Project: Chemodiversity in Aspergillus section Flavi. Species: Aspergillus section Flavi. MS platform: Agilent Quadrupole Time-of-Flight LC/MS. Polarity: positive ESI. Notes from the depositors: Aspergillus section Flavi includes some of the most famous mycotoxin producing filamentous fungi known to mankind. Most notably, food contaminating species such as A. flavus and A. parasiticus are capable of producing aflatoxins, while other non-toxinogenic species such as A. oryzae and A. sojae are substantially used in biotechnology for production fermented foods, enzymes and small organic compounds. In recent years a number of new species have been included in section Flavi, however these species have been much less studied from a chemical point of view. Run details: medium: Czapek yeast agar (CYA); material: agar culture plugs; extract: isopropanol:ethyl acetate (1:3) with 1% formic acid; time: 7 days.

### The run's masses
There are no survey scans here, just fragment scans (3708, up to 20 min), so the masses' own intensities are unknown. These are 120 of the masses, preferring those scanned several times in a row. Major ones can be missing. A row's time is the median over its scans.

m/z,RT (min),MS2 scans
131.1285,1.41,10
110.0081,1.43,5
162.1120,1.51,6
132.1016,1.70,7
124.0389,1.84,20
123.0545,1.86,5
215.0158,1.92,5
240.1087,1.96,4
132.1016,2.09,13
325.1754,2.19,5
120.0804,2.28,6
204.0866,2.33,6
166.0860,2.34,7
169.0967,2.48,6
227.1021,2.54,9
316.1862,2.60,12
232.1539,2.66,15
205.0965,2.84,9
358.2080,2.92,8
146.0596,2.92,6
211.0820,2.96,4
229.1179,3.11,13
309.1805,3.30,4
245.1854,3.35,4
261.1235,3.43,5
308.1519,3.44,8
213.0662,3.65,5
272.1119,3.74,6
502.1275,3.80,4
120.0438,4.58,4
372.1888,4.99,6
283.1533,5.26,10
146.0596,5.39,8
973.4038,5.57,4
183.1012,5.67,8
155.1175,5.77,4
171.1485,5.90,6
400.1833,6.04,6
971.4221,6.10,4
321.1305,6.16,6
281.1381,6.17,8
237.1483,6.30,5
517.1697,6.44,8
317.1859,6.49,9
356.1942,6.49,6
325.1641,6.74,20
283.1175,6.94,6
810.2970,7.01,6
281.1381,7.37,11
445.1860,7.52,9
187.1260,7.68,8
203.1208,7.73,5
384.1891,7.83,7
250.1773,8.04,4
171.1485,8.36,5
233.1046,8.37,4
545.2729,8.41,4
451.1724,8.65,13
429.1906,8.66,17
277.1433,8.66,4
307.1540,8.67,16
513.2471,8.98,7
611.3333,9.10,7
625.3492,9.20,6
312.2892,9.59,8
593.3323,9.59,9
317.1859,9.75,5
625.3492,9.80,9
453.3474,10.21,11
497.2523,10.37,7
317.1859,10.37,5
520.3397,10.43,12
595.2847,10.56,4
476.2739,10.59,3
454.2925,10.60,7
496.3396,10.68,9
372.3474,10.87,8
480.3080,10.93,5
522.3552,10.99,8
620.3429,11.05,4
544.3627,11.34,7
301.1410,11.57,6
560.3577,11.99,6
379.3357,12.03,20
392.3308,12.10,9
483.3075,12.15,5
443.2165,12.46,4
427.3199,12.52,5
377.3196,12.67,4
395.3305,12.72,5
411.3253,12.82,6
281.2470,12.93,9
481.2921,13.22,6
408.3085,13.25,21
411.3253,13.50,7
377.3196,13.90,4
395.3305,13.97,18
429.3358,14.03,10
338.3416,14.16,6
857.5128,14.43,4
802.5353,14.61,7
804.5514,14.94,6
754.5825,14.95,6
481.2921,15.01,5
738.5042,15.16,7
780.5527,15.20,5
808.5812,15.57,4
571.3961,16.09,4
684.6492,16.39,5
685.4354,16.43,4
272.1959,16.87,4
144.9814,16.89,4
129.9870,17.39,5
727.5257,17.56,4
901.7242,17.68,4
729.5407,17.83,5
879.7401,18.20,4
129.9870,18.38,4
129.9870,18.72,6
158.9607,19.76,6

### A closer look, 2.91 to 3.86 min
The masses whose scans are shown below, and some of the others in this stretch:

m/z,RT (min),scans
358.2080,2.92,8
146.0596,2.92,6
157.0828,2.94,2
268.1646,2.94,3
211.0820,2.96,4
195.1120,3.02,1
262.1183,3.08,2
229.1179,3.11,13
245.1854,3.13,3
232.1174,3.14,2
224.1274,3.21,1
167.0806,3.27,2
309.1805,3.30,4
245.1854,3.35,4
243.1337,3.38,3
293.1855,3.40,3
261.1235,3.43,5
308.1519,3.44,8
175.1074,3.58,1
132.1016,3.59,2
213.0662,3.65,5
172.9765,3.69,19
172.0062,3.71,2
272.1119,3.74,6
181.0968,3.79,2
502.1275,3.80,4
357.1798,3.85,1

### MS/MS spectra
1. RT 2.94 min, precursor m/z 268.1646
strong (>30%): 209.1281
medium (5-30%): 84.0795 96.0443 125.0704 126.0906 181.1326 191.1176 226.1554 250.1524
C13H22N3O3+; most likely C13H21N3O3 as [M+H]+. No structure assigned. Likely class: Carboxylic acids and derivatives.
Chance of each structure for C13H21N3O3 [M+H]+:
- 0.21 CC(=O)NCCCCC1NC(=O)C2CCCN2C1=O (in silico)
- 0.79 not listed
Annotated peaks:
- m/z 226.1554 C11H20N3O2+ (loss of C2H2O)
- m/z 209.1281 C11H17N2O2+ (loss of C2H5NO)
- m/z 191.1176 C11H15N2O+ (loss of C2H7NO2)
- m/z 181.1326 C10H17N2O+ (loss of C3H5NO2)
- m/z 126.0906 C7H12NO+ (loss of C6H10N2O2)
- m/z 125.0704 C6H9N2O+ (loss of C7H13NO2)
- m/z 96.0443 C5H6NO+ (loss of C8H16N2O2)

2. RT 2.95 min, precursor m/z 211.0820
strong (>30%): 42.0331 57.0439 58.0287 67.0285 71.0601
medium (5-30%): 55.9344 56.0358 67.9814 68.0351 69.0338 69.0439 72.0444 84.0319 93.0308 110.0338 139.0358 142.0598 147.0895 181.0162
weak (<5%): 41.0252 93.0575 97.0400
C8H11N4O3+; most likely C8H10N4O3 as [M+H]+. No structure assigned. Likely class: Imidazopyrimidines.
Chance of each structure for C8H10N4O3 [M+H]+:
- 0.27 1,3,7-trimethyluric acid, Cn1c(=O)c2c(nc(O)n2C)n(C)c1=O
- 0.08 8-methoxy-1,3-dimethyl-7H-purine-2,6-dione, COc1nc2c([nH]1)c(=O)n(C)c(=O)n2C
- 0.07 1,3,9-trimethyluric acid, Cn1c(=O)c2[nH]c(=O)n(C)c2n(C)c1=O
- 0.03 2-methoxy-1,7-dimethyl-9H-purine-6,8-dione, COc1nc2nc(O)n(C)c2c(=O)n1C (in silico)
- 0.55 not listed
Annotated peaks:
- m/z 142.0598 C5H8N3O2+ (loss of C3H3NO)
- m/z 110.0338 C4H4N3O+ (loss of C4H7NO2)
- m/z 97.0400 C4H5N2O+ (loss of C4H6N2O2)
- m/z 72.0444 C3H6NO+ (loss of C5H5N3O2)
- m/z 71.0601 C3H7N2+ (loss of C5H4N2O3)
- m/z 69.0439 C3H5N2+ (loss of C5H6N2O3)
- m/z 69.0338 C4H5O+ (loss of C4H6N4O2)
- m/z 67.0285 C3H3N2+ (loss of C5H8N2O3)
- m/z 58.0287 C2H4NO+ (loss of C6H7N3O2)
- m/z 57.0439 C2H5N2+ (loss of C6H6N2O3)
- m/z 42.0331 C2H4N+ (loss of C6H7N3O3)

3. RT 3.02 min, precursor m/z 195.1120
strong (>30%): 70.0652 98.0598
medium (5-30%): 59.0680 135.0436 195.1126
Ion formula C10H15N2O2+; adduct and structure open.
Annotated peaks:
- m/z 195.1126 precursor
- m/z 135.0436 C8H7O2+ (loss of C2H8N2)
- m/z 98.0598 C5H8NO+ (loss of C5H7NO)
- m/z 70.0652 C4H8N+ (loss of C6H7NO2)

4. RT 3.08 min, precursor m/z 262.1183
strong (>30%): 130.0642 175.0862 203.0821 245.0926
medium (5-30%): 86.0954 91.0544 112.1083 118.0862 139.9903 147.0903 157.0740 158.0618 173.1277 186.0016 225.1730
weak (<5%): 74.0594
Ion formula C13H16N3O3+; adduct and structure open.
Chance of each structure for C13H12N2O3 [M+NH4]+:
- 0.15 1-acetyl-3-benzylidenepiperazine-2,5-dione, CC(=O)N1CC(=O)NC(=Cc2ccccc2)C1=O
- 0.85 not listed
Annotated peaks:
- m/z 245.0926 C13H13N2O3+ (loss of NH3)
- m/z 203.0821 C11H11N2O2+ (loss of C2H5NO)
- m/z 175.0862 C10H11N2O+ (loss of C3H5NO2)
- m/z 147.0903 C9H11N2+ (loss of C4H5NO3)
- m/z 130.0642 C9H8N+ (loss of C4H8N2O3)
- m/z 118.0862 C5H12NO2+ (loss of C8H4N2O)
- m/z 91.0544 C7H7+ (loss of C6H9N3O3)
- m/z 86.0954 C5H12N+ (loss of C8H4N2O3)
- m/z 74.0594 C3H8NO+ (loss of C10H8N2O2)

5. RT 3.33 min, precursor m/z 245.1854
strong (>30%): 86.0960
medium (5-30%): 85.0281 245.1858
Tentatively Leucylleucine, CC(C)CC(N)C(=O)NC(CC(C)C)C(=O)O or a related isomer (C12H24N2O3, [M+H]+). Likely class: Carboxylic acids and derivatives.
Annotated peaks:
- m/z 245.1858 precursor
- m/z 86.0960 C5H12N+ (loss of C7H13NO3)
- m/z 85.0281 C4H5O2+ (loss of C8H20N2O)

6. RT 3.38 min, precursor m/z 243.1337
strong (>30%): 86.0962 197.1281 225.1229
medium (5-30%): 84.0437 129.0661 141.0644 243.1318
C11H19N2O4+; most likely C11H18N2O4 as [M+H]+. No structure assigned. Likely class: Carboxylic acids and derivatives.
Chance of each structure for C11H18N2O4 [M+H]+:
- 0.07 3-(5-butan-2-yl-3,6-dioxopiperazin-2-yl)propanoic acid, CCC(C)C1NC(=O)C(CCC(=O)O)NC1=O
- 0.06 PyroglutamylIsoleucine, CCC(C)C(NC(=O)C1CCC(=O)N1)C(=O)O
- 0.05 Pyroglutamylleucine, CC(C)CC(NC(=O)C1CCC(=O)N1)C(=O)O
- 0.82 not listed
Annotated peaks:
- m/z 243.1318 precursor
- m/z 225.1229 C11H17N2O3+ (loss of H2O)
- m/z 197.1281 C10H17N2O2+ (loss of CH2O2)
- m/z 129.0661 C5H9N2O2+ (loss of C6H10O2)
- m/z 86.0962 C5H12N+ (loss of C6H7NO4)
- m/z 84.0437 C4H6NO+ (loss of C7H13NO3)

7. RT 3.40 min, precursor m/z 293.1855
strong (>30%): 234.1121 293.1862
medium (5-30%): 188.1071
C16H25N2O3+; most likely C16H25N2O3 as [M]+. No structure assigned. Likely class: Carboxylic acids and derivatives.
Chance of each structure for C16H25N2O3 [M]+:
- 0.22 C[N+](C)(C)CCCC(=O)NC(Cc1ccccc1)C(=O)O (in silico)
- 0.78 not listed
Annotated peaks:
- m/z 293.1862 precursor
- m/z 234.1121 C13H16NO3+ (loss of C3H9N)
- m/z 188.1071 C12H14NO+ (loss of C4H11NO2)

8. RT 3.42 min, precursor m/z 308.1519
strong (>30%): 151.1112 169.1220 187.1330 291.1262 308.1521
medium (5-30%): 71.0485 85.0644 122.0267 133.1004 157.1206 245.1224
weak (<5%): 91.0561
Ion formula C13H26NO5S+; adduct and structure open. Likely class: Carboxylic acids and derivatives.
Annotated peaks:
- m/z 308.1521 precursor
- m/z 291.1262 C13H23O5S+ (loss of NH3)
- m/z 187.1330 C10H19O3+ (loss of C3H7NO2S)
- m/z 169.1220 C10H17O2+ (loss of C3H9NO3S)
- m/z 151.1112 C10H15O+
- m/z 133.1004 C10H13+
- m/z 122.0267 C3H8NO2S+ (loss of C10H18O3)
- m/z 85.0644 C5H9O+
- m/z 71.0485 C4H7O+

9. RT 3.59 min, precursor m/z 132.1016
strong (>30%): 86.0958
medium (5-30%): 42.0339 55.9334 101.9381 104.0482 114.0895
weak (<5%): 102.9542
C6H14NO2+; most likely C6H13NO2 as [M+H]+. No structure assigned.
Annotated peaks:
- m/z 86.0958 C5H12N+ (loss of CH2O2)
- m/z 42.0339 C2H4N+ (loss of C4H10O2)

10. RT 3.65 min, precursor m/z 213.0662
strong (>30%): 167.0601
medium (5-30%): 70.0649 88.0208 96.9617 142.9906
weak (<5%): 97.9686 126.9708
C12H9N2O2+; most likely C12H8N2O2 as [M+H]+. No structure assigned.
Chance of each structure for C12H8N2O2 [M+H]+:
- 0.07 9H-pyrido[3,4-b]indole-3-carboxylic acid, O=C(O)c1cc2c(cn1)[nH]c1ccccc12
- 0.05 2-hydroxy-2H-phenazin-1-one, O=C1c2nc3ccccc3nc2C=CC1O
- 0.88 not listed
Annotated peaks:
- m/z 167.0601 C11H7N2+ (loss of CH2O2)

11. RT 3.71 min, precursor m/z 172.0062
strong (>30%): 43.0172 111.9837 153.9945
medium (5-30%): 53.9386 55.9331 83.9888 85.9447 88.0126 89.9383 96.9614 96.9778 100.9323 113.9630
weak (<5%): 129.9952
Tentative composition C6H6NO3S+. This scan alone may not settle the call.

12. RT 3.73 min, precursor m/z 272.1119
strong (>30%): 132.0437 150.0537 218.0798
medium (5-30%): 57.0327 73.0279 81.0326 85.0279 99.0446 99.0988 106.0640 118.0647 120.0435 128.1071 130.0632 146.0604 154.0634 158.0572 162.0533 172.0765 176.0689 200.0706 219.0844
Likely O=C(O)c1ccccc1NCC(O)C(O)C(O)CO (C12H17NO6, [M+H]+). Likely class: Benzene and substituted derivatives.
Chance of each structure for C12H17NO6 [M+H]+:
- 0.70 O=C(O)c1ccccc1NCC(O)C(O)C(O)CO
- 0.30 not listed
Annotated peaks:
- m/z 218.0798 C12H12NO3+ (loss of 3 H2O)
- m/z 200.0706 C12H10NO2+
- m/z 150.0537 C8H8NO2+ (loss of C4H10O4)
- m/z 146.0604 C9H8NO+
- m/z 132.0437 C8H6NO+
- m/z 128.1071 C7H14NO+ (loss of C5H4O5)
- m/z 120.0435 C7H6NO+ (loss of C5H12O5)
- m/z 118.0647 C8H8N+ (loss of C4H10O6)
- m/z 106.0640 C7H8N+ (loss of C5H10O6)
- m/z 99.0446 C5H7O2+ (loss of C7H11NO4)
- m/z 85.0279 C4H5O2+ (loss of C8H13NO4)
- m/z 81.0326 C5H5O+ (loss of C7H13NO5)
- m/z 73.0279 C3H5O2+ (loss of C9H13NO4)
- m/z 57.0327 C3H5O+

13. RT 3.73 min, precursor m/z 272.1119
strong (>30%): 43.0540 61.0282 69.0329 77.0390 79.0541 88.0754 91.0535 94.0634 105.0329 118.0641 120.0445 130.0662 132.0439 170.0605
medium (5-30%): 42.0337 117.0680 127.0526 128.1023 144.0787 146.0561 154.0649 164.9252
Tentatively O=C(O)c1ccccc1NCC(O)C(O)C(O)CO (C12H17NO6, [M+H]+). Likely class: Benzene and substituted derivatives.
Chance of each structure for C12H17NO6 [M+H]+:
- 0.66 O=C(O)c1ccccc1NCC(O)C(O)C(O)CO
- 0.34 not listed
Annotated peaks:
- m/z 170.0605 C11H8NO+
- m/z 154.0649 C11H8N+
- m/z 132.0439 C8H6NO+
- m/z 120.0445 C7H6NO+ (loss of C5H12O5)
- m/z 118.0641 C8H8N+ (loss of C4H10O6)
- m/z 105.0329 C7H5O+ (loss of C5H13NO5)
- m/z 91.0535 C7H7+ (loss of C5H11NO6)
- m/z 88.0754 C4H10NO+ (loss of C8H8O5)
- m/z 79.0541 C6H7+ (loss of C6H11NO6)
- m/z 77.0390 C6H5+ (loss of C6H13NO6)
- m/z 69.0329 C4H5O+
- m/z 61.0282 C2H5O2+
- m/z 43.0540 C3H7+
- m/z 42.0337 C2H4N+

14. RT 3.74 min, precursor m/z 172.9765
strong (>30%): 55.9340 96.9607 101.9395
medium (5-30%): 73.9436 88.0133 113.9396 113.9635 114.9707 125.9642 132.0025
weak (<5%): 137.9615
Likely inorganic or metal-containing ion.

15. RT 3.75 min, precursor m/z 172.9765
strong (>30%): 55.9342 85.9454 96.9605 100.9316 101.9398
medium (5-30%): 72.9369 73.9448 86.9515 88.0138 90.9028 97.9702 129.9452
Likely inorganic or metal-containing ion.

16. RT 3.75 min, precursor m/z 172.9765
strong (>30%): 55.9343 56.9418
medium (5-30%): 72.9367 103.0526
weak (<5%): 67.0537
Likely inorganic or metal-containing ion.

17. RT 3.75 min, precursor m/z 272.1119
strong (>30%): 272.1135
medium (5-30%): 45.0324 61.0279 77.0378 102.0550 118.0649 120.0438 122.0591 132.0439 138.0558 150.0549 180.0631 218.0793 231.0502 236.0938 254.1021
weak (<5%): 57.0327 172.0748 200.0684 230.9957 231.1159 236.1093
C12H18NO6+; most likely C12H17NO6 as [M+H]+. No structure assigned.
Chance of each structure for C12H17NO6 [M+H]+:
- 0.32 O=C(O)c1ccccc1NCC(O)C(O)C(O)CO
- 0.03 1-(2-aminophenyl)-2,3,4,5,6-pentahydroxyhexan-1-one, Nc1ccccc1C(=O)C(O)C(O)C(O)C(O)CO
- 0.65 not listed
Annotated peaks:
- m/z 272.1135 precursor
- m/z 254.1021 C12H16NO5+ (loss of H2O)
- m/z 200.0684 C9H12O5+•
- m/z 172.0748 C11H10NO+
- m/z 150.0549 C8H8NO2+ (loss of C4H10O4)
- m/z 132.0439 C8H6NO+
- m/z 122.0591 C7H8NO+ (loss of C5H10O5)
- m/z 120.0438 C7H6NO+ (loss of C5H12O5)
- m/z 118.0649 C8H8N+ (loss of C4H10O6)
- m/z 102.0550 C4H8NO2+ (loss of C8H10O4)
- m/z 77.0378 C6H5+ (loss of C6H13NO6)
- m/z 61.0279 C2H5O2+
- m/z 57.0327 C3H5O+
- m/z 45.0324 C2H5O+

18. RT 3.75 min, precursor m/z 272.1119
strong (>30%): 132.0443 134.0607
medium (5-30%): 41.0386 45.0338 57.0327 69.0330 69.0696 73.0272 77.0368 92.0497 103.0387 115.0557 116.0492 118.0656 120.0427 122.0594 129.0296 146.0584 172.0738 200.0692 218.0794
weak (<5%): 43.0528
Tentative composition C12H18NO6+.
Chance of each structure for C12H17NO6 [M+H]+:
- 0.45 O=C(O)c1ccccc1NCC(O)C(O)C(O)CO
- 0.03 2,3,4,5,6-pentahydroxy-N-phenylhexanamide, O=C(Nc1ccccc1)C(O)C(O)C(O)C(O)CO
- 0.52 not listed
Annotated peaks:
- m/z 200.0692 C12H10NO2+
- m/z 134.0607 C8H8NO+ (loss of C4H10O5)
- m/z 132.0443 C8H6NO+
- m/z 122.0594 C7H8NO+ (loss of C5H10O5)
- m/z 118.0656 C8H8N+ (loss of C4H10O6)
- m/z 116.0492 C8H6N+
- m/z 103.0387 C4H7O3+ (loss of C8H11NO3)
- m/z 92.0497 C6H6N+ (loss of C6H12O6)
- m/z 69.0696 C5H9+
- m/z 69.0330 C4H5O+
- m/z 57.0327 C3H5O+
- m/z 45.0338 C2H5O+
- m/z 41.0386 C3H5+

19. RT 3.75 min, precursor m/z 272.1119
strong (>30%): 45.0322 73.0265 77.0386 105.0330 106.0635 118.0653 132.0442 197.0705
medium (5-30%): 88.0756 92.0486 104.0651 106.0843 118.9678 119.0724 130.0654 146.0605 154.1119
C12H18NO6+; most likely C12H17NO6 as [M+H]+. No structure assigned. This scan alone may not settle the call.
Chance of each structure for C12H17NO6 [M+H]+:
- 0.35 O=C(O)c1ccccc1NCC(O)C(O)C(O)CO
- 0.65 not listed
Annotated peaks:
- m/z 146.0605 C9H8NO+
- m/z 132.0442 C8H6NO+
- m/z 130.0654 C9H8N+
- m/z 119.0724 C8H9N+•
- m/z 118.0653 C8H8N+ (loss of C4H10O6)
- m/z 105.0330 C7H5O+ (loss of C5H13NO5)
- m/z 92.0486 C6H6N+ (loss of C6H12O6)
- m/z 88.0756 C4H10NO+ (loss of C8H8O5)
- m/z 77.0386 C6H5+ (loss of C6H13NO6)

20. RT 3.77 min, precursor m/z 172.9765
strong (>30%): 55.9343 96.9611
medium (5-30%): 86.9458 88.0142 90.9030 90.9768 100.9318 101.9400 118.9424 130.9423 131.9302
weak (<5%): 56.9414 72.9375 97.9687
Likely inorganic or metal-containing ion.

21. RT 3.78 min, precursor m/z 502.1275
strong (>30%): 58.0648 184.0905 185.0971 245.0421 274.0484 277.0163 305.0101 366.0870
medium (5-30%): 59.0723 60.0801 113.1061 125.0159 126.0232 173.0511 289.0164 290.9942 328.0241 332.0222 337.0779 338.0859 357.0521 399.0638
By mass alone: 113.1061 C6H13N2+, 60.0801 C3H10N+, 58.0648 C3H8N+. No formula scored well. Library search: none.

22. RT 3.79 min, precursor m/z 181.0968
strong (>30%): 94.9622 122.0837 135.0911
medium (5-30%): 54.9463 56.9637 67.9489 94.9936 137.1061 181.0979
Ion formula C9H13N2O2+; adduct and structure open.
Annotated peaks:
- m/z 181.0979 precursor
- m/z 137.1061 C8H13N2+ (loss of CO2)
- m/z 135.0911 C8H11N2+ (loss of CH2O2)
- m/z 122.0837 C7H10N2+•

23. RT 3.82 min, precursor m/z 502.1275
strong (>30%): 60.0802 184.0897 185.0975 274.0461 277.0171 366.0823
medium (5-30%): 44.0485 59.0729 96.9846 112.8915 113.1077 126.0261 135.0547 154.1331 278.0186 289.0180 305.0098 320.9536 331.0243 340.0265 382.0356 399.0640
By mass alone: 154.1331 C8H16N3+, 113.1077 C6H13N2+, 60.0802 C3H10N+, 44.0485 C2H6N+. No formula scored well. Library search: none.

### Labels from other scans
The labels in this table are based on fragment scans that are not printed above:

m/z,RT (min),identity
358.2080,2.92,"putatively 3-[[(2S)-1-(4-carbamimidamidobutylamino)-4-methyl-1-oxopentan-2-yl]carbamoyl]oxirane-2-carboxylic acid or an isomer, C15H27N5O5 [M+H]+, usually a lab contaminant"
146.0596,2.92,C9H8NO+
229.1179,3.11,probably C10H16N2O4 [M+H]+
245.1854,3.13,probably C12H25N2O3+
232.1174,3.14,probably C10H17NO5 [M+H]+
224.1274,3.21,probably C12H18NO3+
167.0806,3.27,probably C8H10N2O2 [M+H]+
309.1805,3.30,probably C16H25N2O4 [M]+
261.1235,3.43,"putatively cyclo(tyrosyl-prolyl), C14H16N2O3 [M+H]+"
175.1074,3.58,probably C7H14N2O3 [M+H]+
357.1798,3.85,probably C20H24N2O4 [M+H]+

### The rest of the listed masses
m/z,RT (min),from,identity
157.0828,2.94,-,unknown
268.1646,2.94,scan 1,probably C13H21N3O3 [M+H]+
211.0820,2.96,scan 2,probably C8H10N4O3 [M+H]+
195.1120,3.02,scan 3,C10H15N2O2+
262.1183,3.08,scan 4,C13H16N3O3+
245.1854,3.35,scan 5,"tentatively Leucylleucine or an isomer, C12H24N2O3 [M+H]+"
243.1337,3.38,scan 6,probably C11H18N2O4 [M+H]+
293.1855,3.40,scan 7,probably C16H25N2O3 [M]+
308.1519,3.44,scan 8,C13H26NO5S+
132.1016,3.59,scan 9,probably C6H13NO2 [M+H]+
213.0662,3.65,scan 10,probably C12H8N2O2 [M+H]+
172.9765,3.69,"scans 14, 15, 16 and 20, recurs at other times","probably an inorganic or metal-containing ion (perhaps background, or a peak's tail)"
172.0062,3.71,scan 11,tentatively C6H6NO3S+
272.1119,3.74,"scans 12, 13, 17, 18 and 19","likely O=C(O)c1ccccc1NCC(O)C(O)C(O)CO, C12H17NO6 [M+H]+"
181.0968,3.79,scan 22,C9H13N2O2+
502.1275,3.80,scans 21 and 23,unknown